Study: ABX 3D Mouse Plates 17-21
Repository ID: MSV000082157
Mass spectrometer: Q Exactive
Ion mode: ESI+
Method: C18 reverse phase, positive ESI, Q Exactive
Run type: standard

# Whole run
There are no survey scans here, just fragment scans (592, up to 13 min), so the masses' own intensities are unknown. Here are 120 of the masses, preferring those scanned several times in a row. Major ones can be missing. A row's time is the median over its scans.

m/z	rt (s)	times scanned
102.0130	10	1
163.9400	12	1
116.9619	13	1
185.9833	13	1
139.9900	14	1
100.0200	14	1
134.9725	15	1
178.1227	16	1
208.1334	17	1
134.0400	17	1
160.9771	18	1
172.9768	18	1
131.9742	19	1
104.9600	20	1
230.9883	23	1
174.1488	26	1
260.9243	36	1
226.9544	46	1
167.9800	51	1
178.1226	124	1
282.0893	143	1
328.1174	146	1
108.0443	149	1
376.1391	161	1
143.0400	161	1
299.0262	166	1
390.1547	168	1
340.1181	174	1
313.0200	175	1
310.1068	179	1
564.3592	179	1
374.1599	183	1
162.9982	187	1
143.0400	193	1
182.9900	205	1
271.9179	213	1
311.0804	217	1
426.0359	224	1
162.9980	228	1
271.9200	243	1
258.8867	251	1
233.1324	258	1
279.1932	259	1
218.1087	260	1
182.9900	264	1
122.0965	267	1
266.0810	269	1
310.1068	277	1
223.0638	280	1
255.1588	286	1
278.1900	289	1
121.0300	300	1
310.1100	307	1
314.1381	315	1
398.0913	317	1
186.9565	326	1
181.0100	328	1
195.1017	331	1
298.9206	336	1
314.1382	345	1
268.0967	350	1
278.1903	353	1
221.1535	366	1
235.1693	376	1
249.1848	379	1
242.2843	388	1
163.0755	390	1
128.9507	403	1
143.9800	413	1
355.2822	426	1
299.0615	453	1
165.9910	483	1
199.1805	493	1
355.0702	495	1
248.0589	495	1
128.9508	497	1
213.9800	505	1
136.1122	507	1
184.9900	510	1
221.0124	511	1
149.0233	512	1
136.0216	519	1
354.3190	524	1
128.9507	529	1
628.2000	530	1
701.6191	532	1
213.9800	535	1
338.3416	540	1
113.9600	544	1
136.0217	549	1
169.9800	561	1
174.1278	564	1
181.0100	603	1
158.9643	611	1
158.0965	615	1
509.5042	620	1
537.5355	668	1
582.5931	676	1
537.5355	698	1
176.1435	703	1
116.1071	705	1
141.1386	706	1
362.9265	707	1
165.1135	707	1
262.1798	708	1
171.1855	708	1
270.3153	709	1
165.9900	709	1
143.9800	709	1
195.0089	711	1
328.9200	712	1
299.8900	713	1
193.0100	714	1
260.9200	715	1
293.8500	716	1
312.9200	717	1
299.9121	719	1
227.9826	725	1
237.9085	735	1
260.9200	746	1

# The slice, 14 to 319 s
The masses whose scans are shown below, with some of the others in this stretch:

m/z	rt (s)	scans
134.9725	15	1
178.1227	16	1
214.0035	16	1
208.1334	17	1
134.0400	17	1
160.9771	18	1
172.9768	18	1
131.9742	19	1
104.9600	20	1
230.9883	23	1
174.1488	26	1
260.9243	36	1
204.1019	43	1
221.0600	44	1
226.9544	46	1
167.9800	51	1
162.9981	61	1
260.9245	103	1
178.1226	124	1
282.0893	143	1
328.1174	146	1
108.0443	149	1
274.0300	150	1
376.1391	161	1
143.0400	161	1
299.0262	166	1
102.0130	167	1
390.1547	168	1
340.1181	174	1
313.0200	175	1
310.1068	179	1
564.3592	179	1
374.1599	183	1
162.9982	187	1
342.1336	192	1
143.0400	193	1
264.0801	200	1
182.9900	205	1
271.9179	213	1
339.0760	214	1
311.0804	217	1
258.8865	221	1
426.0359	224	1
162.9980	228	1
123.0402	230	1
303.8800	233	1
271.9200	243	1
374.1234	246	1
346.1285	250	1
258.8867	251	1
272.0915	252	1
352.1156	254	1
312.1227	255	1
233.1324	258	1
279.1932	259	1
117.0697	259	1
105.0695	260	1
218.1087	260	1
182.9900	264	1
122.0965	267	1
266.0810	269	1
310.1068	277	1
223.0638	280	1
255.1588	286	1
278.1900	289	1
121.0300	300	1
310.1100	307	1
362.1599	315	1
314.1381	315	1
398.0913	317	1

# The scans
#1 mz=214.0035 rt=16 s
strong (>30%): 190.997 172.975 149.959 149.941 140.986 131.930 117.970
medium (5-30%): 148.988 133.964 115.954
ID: Reads as inorganic or metal-containing ion. Estimated probability 0.65.

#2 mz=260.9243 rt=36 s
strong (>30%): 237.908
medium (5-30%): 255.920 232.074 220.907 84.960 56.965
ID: Reads as inorganic or metal-containing ion. Estimated probability 0.80.

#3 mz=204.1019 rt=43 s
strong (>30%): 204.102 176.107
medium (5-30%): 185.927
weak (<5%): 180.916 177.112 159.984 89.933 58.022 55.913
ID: Ion formula C12H14NO2+; adduct and structure open. Estimated probability 0.94.
Annotated peaks: 176.107 = C11H14NO+ (CO lost) | 204.102 = C12H14NO2+ precursor

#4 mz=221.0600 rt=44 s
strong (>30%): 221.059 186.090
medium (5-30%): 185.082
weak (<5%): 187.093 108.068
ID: Likely formula C10H9ClN4 ([M+H]+, ion C10H10ClN4+). Estimated probability 0.98.
Annotated peaks: 108.068 = C6H8N2+• | 185.082 = C10H9N4+ (HCl lost) | 186.090 = C10H10N4+• | 221.059 = C10H10ClN4+ precursor
Chance of each structure for C10H9ClN4 [M+H]+: 4-N-(6-chloropyridazin-3-yl)benzene-1,4-diamine, Nc1ccc(Nc2ccc(Cl)nn2)cc1: 0.29 | 4-N-(5-chloropyrimidin-2-yl)benzene-1,4-diamine, Nc1ccc(Nc2ncc(Cl)cn2)cc1: 0.04 | Nc1ccc(Nc2nccc(Cl)n2)cc1 (in silico): 0.03 | none of these: 0.64

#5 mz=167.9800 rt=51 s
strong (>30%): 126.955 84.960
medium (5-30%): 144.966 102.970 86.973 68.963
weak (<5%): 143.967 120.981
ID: Reads as inorganic or metal-containing ion. Estimated probability 0.80.

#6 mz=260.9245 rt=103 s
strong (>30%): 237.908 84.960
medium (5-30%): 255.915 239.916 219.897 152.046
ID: Reads as inorganic or metal-containing ion. Estimated probability 0.80.

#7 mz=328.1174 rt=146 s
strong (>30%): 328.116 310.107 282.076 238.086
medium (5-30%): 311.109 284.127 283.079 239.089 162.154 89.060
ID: Likely formula C18H17NO5 ([M+H]+, ion C18H18NO5+). Estimated probability 0.98.
Annotated peaks: 238.086 = C15H12NO2+ (C3H6O3 lost) | 282.076 = C16H12NO4+ (C2H6O lost) | 284.127 = C17H18NO3+ (CO2 lost) | 310.107 = C18H16NO4+ (H2O lost) | 328.116 = C18H18NO5+ precursor

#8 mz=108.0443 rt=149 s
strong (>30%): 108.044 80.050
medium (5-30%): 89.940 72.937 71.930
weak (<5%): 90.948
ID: Likely formula C6H5NO ([M+H]+, ion C6H6NO+). Estimated probability 0.71.
Annotated peaks: 80.050 = C5H6N+ (CO lost) | 108.044 = C6H6NO+ precursor
Chance of each structure: Pyridine-3-carbaldehyde, O=Cc1cccnc1 as [M+H]+: 0.35 | 5-(hydroxymethyl)-1H-pyrrole-2-carbaldehyde, O=Cc1ccc(CO)[nH]1 as [M+H-H2O]+: 0.04 | Pyridine-2-carbaldehyde, O=Cc1ccccn1 as [M+H]+: 0.04 | 3-(hydroxymethyl)-1H-pyrrole-2-carbaldehyde, O=Cc1[nH]ccc1CO as [M+H-H2O]+: 0.04 | 1,4-dihydropyridine-3-carboxylic acid, O=C(O)C1=CNC=CC1 as [M+H-H2O]+: 0.04 | none of these: 0.49

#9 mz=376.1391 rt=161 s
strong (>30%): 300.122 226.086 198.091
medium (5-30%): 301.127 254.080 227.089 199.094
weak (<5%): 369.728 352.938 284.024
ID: Likely formula C19H21NO7 ([M+H]+, ion C19H22NO7+). Estimated probability 0.90.
Annotated peaks: 198.091 = C13H12NO+ | 226.086 = C14H12NO2+ | 254.080 = C15H12NO3+ | 300.122 = C17H18NO4+ (C2H4O3 lost)

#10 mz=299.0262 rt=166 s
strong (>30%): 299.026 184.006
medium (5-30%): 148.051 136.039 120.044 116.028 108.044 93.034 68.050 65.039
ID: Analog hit: sulfamethizole | Cc1nnc(NS(=O)(=O)c2ccc(N)cc2)s1 | [M+H]+ | delta +27.9949 | +CO. 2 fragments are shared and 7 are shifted. That gives C10H10N4O3S2 ([M+H]+). Treat the relationship as a lead only.
Annotated peaks: 65.039 = C5H5+ | 68.050 = C4H6N+ | 93.034 = C6H5O+ | 108.044 = C6H6NO+ | 116.028 = C3H6N3S+ | 120.044 = C7H6NO+ | 136.039 = C7H6NO2+ | 148.051 = C7H6N3O+ | 184.006 = C7H6NO3S+ | 299.026 = C10H11N4O3S2+ precursor

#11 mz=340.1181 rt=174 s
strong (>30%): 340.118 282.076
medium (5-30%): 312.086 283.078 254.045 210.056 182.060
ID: Best ion formula, uncertain: C19H18NO5+. Estimated probability 0.73.
Annotated peaks: 182.060 = C12H8NO+ | 210.056 = C13H8NO2+ | 254.045 = C14H8NO4+ (C5H10O lost) | 282.076 = C16H12NO4+ (C3H6O lost) | 312.086 = C17H14NO5+ (C2H4 lost) | 340.118 = C19H18NO5+ precursor

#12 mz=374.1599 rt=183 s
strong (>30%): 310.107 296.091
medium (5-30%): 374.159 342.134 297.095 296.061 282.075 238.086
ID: Likely formula C20H23NO6 ([M+H]+, ion C20H24NO6+). Estimated probability 0.94.
Annotated peaks: 238.086 = C15H12NO2+ | 296.091 = C17H14NO4+ | 310.107 = C18H16NO4+ | 342.134 = C19H20NO5+ (CH4O lost) | 374.159 = C20H24NO6+ precursor

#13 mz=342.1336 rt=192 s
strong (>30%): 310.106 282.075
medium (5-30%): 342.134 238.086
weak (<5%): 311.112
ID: Best ion formula, uncertain: C19H20NO5+. Estimated probability 0.60.
Annotated peaks: 238.086 = C15H12NO2+ | 282.075 = C16H12NO4+ (C3H8O lost) | 310.106 = C18H16NO4+ (CH4O lost) | 342.134 = C19H20NO5+ precursor

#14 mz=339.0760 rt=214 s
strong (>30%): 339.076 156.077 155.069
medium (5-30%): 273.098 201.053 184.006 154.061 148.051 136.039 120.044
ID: Likely formula C13H14N4O5S ([M+H]+, ion C13H15N4O5S+). Estimated probability 1.00.
Annotated peaks: 120.044 = C7H6NO+ | 136.039 = C7H6NO2+ | 148.051 = C7H6N3O+ | 154.061 = C6H8N3O2+ | 155.069 = C6H9N3O2+• | 156.077 = C6H10N3O2+ | 184.006 = C7H6NO3S+ | 273.098 = C13H13N4O3+ (H2O2S lost) | 339.076 = C13H15N4O5S+ precursor
Chance of each structure for C13H14N4O5S [M+H]+: COc1cc(NS(=O)(=O)c2ccc(NC=O)cc2)nc(OC)n1: 0.49 | COc1cc(OC)nc(NS(=O)(=O)c2ccc(NC=O)cc2)n1 (in silico): 0.06 | none of these: 0.45

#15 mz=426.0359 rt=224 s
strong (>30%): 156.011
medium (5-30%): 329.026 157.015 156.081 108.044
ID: Likely formula C15H15N5O4S3 ([M+H]+, ion C15H16N5O4S3+). Estimated probability 0.97.
Annotated peaks: 108.044 = C6H6NO+ | 156.011 = C6H6NO2S+ | 156.081 = C11H10N+
Chance of each structure for C15H15N5O4S3 [M+H]+: Cc1nnc(NS(=O)(=O)c2ccc(NS(=O)(=O)c3ccc(N)cc3)cc2)s1 (in silico): 0.22 | none of these: 0.78

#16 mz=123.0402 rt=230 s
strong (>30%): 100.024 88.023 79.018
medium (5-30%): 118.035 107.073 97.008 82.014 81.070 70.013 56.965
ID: Best ion formula, uncertain: C2H7N2O4+. May be an in-source fragment.

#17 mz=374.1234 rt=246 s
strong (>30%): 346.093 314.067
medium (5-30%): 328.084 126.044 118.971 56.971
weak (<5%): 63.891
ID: Best ion formula, uncertain: C19H20NO7+. Estimated probability 0.82.
Annotated peaks: 314.067 = C16H12NO6+ (C3H8O lost) | 346.093 = C17H16NO7+ (C2H4 lost)

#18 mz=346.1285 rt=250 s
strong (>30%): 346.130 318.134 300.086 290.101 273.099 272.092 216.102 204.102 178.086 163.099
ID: Ion formula C18H20NO6+; adduct and structure open. Estimated probability 0.99.
Annotated peaks: 163.099 = C10H13NO+• | 178.086 = C10H12NO2+ | 204.102 = C12H14NO2+ | 216.102 = C13H14NO2+ | 272.092 = C15H14NO4+ (C3H6O2 lost) | 273.099 = C15H15NO4+• | 290.101 = C15H16NO5+ (C3H4O lost) | 300.086 = C16H14NO5+ (C2H6O lost) | 318.134 = C17H20NO5+ (CO lost) | 346.130 = C18H20NO6+ precursor

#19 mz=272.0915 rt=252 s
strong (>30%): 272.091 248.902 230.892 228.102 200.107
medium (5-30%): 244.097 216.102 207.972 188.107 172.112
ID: Ion formula C15H14NO4+; adduct and structure open. Estimated probability 0.99.
Annotated peaks: 172.112 = C12H14N+ (C3O4 lost) | 188.107 = C12H14NO+ (C3O3 lost) | 200.107 = C13H14NO+ (C2O3 lost) | 216.102 = C13H14NO2+ (C2O2 lost) | 228.102 = C14H14NO2+ (CO2 lost) | 244.097 = C14H14NO3+ (CO lost) | 272.091 = C15H14NO4+ precursor

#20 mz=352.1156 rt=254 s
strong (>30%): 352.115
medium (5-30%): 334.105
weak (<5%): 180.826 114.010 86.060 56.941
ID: Tentative formulas, best first: C18H19NNaO5+, score 0.37; C13H23NO8P+, score 0.24; C18H17F3NO3+, score 0.08. Losses from the precursor: H2O to 334.105.

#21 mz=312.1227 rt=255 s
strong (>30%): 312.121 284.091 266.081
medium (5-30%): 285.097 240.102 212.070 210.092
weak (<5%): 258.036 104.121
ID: Ion formula C18H18NO4+; adduct and structure open. Estimated probability 1.00.
Annotated peaks: 210.092 = C14H12NO+ | 212.070 = C13H10NO2+ | 240.102 = C15H14NO2+ (C3H4O2 lost) | 266.081 = C16H12NO3+ (C2H6O lost) | 284.091 = C16H14NO4+ (C2H4 lost) | 312.121 = C18H18NO4+ precursor

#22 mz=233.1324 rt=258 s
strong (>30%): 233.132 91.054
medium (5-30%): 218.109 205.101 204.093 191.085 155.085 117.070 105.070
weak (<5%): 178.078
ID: Ion formula C18H17+; adduct and structure open. Estimated probability 1.00.
Annotated peaks: 91.054 = C7H7+ | 105.070 = C8H9+ | 117.070 = C9H9+ | 155.085 = C12H11+ (C6H6 lost) | 191.085 = C15H11+ (C3H6 lost) | 204.093 = C16H12+• | 205.101 = C16H13+ (C2H4 lost) | 218.109 = C17H14+• | 233.132 = C18H17+ precursor

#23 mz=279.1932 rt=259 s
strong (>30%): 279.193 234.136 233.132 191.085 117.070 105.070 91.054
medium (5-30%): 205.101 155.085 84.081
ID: Best ion formula, uncertain: C20H24N+. What was isolated is the M+1 isotope of that ion. Estimated probability 0.53.

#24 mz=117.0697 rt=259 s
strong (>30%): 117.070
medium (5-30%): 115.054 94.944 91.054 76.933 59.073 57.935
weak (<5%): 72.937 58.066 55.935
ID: Ion formula C9H9+; adduct and structure open. Another ion of the same compound would help confirm this.

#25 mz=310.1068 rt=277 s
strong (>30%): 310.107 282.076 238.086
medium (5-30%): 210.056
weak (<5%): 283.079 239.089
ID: Best ion formula, uncertain: C18H16NO4+. Estimated probability 0.58.
Annotated peaks: 210.056 = C13H8NO2+ | 238.086 = C15H12NO2+ (C3H4O2 lost) | 282.076 = C16H12NO4+ (C2H4 lost) | 310.107 = C18H16NO4+ precursor

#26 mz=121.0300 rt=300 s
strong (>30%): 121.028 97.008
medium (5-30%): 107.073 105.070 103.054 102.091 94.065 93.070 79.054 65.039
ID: No confident match or formula.

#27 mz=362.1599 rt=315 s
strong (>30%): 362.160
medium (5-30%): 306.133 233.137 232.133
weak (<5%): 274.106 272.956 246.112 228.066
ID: Best ion formula, uncertain: C19H24NO6+. Estimated probability 0.74.
Annotated peaks: 228.066 = C13H10NO3+ | 232.133 = C14H18NO2+ | 246.112 = C14H16NO3+ | 274.106 = C15H16NO4+ (C4H8O2 lost) | 306.133 = C16H20NO5+ (C3H4O lost) | 362.160 = C19H24NO6+ precursor

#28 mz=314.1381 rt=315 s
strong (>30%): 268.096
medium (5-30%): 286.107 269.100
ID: [M+H]+ of C18H19NO4, probably Coumarin 314, CCOC(=O)c1cc2cc3c4c(c2oc1=O)CCCN4CCC3. Estimated probability 0.89.
Annotated peaks: 268.096 = C16H14NO3+ (C2H6O lost) | 286.107 = C16H16NO4+ (C2H4 lost)
Chance of each structure for C18H19NO4 [M+H]+: Coumarin 314, CCOC(=O)c1cc2cc3c4c(c2oc1=O)CCCN4CCC3: 0.89 | none of these: 0.11

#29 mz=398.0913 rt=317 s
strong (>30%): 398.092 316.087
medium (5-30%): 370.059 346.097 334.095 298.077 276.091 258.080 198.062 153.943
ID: Losses from the precursor: C2H4 to 370.059.

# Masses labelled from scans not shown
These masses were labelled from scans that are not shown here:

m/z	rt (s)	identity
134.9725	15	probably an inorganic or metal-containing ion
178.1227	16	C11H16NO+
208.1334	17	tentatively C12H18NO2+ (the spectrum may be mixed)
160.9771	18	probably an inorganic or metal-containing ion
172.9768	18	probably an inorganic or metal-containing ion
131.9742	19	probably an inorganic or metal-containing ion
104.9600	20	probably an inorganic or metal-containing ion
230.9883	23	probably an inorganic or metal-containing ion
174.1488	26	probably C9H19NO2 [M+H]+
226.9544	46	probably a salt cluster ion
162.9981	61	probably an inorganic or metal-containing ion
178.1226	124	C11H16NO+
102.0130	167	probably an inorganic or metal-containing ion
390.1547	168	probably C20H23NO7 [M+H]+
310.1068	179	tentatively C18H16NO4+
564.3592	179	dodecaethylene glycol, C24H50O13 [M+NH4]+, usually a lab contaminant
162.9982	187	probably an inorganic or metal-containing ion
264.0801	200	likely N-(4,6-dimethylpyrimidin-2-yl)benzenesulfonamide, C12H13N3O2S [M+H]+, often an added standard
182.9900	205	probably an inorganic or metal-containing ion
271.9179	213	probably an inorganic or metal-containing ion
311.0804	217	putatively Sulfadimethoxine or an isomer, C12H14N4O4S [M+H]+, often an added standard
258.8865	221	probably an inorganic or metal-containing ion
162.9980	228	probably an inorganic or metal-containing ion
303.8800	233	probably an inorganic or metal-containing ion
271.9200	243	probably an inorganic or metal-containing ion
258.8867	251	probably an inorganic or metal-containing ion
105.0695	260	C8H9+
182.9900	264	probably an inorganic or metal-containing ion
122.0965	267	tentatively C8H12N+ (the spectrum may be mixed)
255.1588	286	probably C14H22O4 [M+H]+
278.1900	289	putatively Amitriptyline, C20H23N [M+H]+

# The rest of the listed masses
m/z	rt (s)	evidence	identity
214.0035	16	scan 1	probably an inorganic or metal-containing ion
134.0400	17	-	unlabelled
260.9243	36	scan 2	probably an inorganic or metal-containing ion
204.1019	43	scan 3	C12H14NO2+
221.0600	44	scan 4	probably C10H9ClN4 [M+H]+
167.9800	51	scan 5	probably an inorganic or metal-containing ion
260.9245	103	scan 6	probably an inorganic or metal-containing ion
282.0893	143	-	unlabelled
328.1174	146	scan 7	probably C18H17NO5 [M+H]+
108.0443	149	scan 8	probably C6H5NO [M+H]+
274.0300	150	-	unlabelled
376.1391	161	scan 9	probably C19H21NO7 [M+H]+
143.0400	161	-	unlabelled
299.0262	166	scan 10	probably C10H10N4O3S2 [M+H]+
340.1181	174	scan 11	tentatively C19H18NO5+
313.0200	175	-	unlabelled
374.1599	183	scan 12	probably C20H23NO6 [M+H]+
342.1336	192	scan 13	tentatively C19H20NO5+
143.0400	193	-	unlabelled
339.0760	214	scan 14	probably C13H14N4O5S [M+H]+
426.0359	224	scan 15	probably C15H15N5O4S3 [M+H]+
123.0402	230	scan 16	tentatively C2H7N2O4+
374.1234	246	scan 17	tentatively C19H20NO7+
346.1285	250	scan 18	C18H20NO6+
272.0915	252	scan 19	C15H14NO4+
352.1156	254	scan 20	unlabelled
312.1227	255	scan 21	C18H18NO4+
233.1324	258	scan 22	C18H17+
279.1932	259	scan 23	perhaps an isotope peak of C20H24N+
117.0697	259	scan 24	probably C9H9+
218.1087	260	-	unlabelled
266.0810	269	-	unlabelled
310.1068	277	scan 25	tentatively C18H16NO4+
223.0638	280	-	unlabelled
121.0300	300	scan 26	unlabelled
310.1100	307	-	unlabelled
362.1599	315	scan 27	tentatively C19H24NO6+
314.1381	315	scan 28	likely Coumarin 314, C18H19NO4 [M+H]+, usually a lab contaminant
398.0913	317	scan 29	unlabelled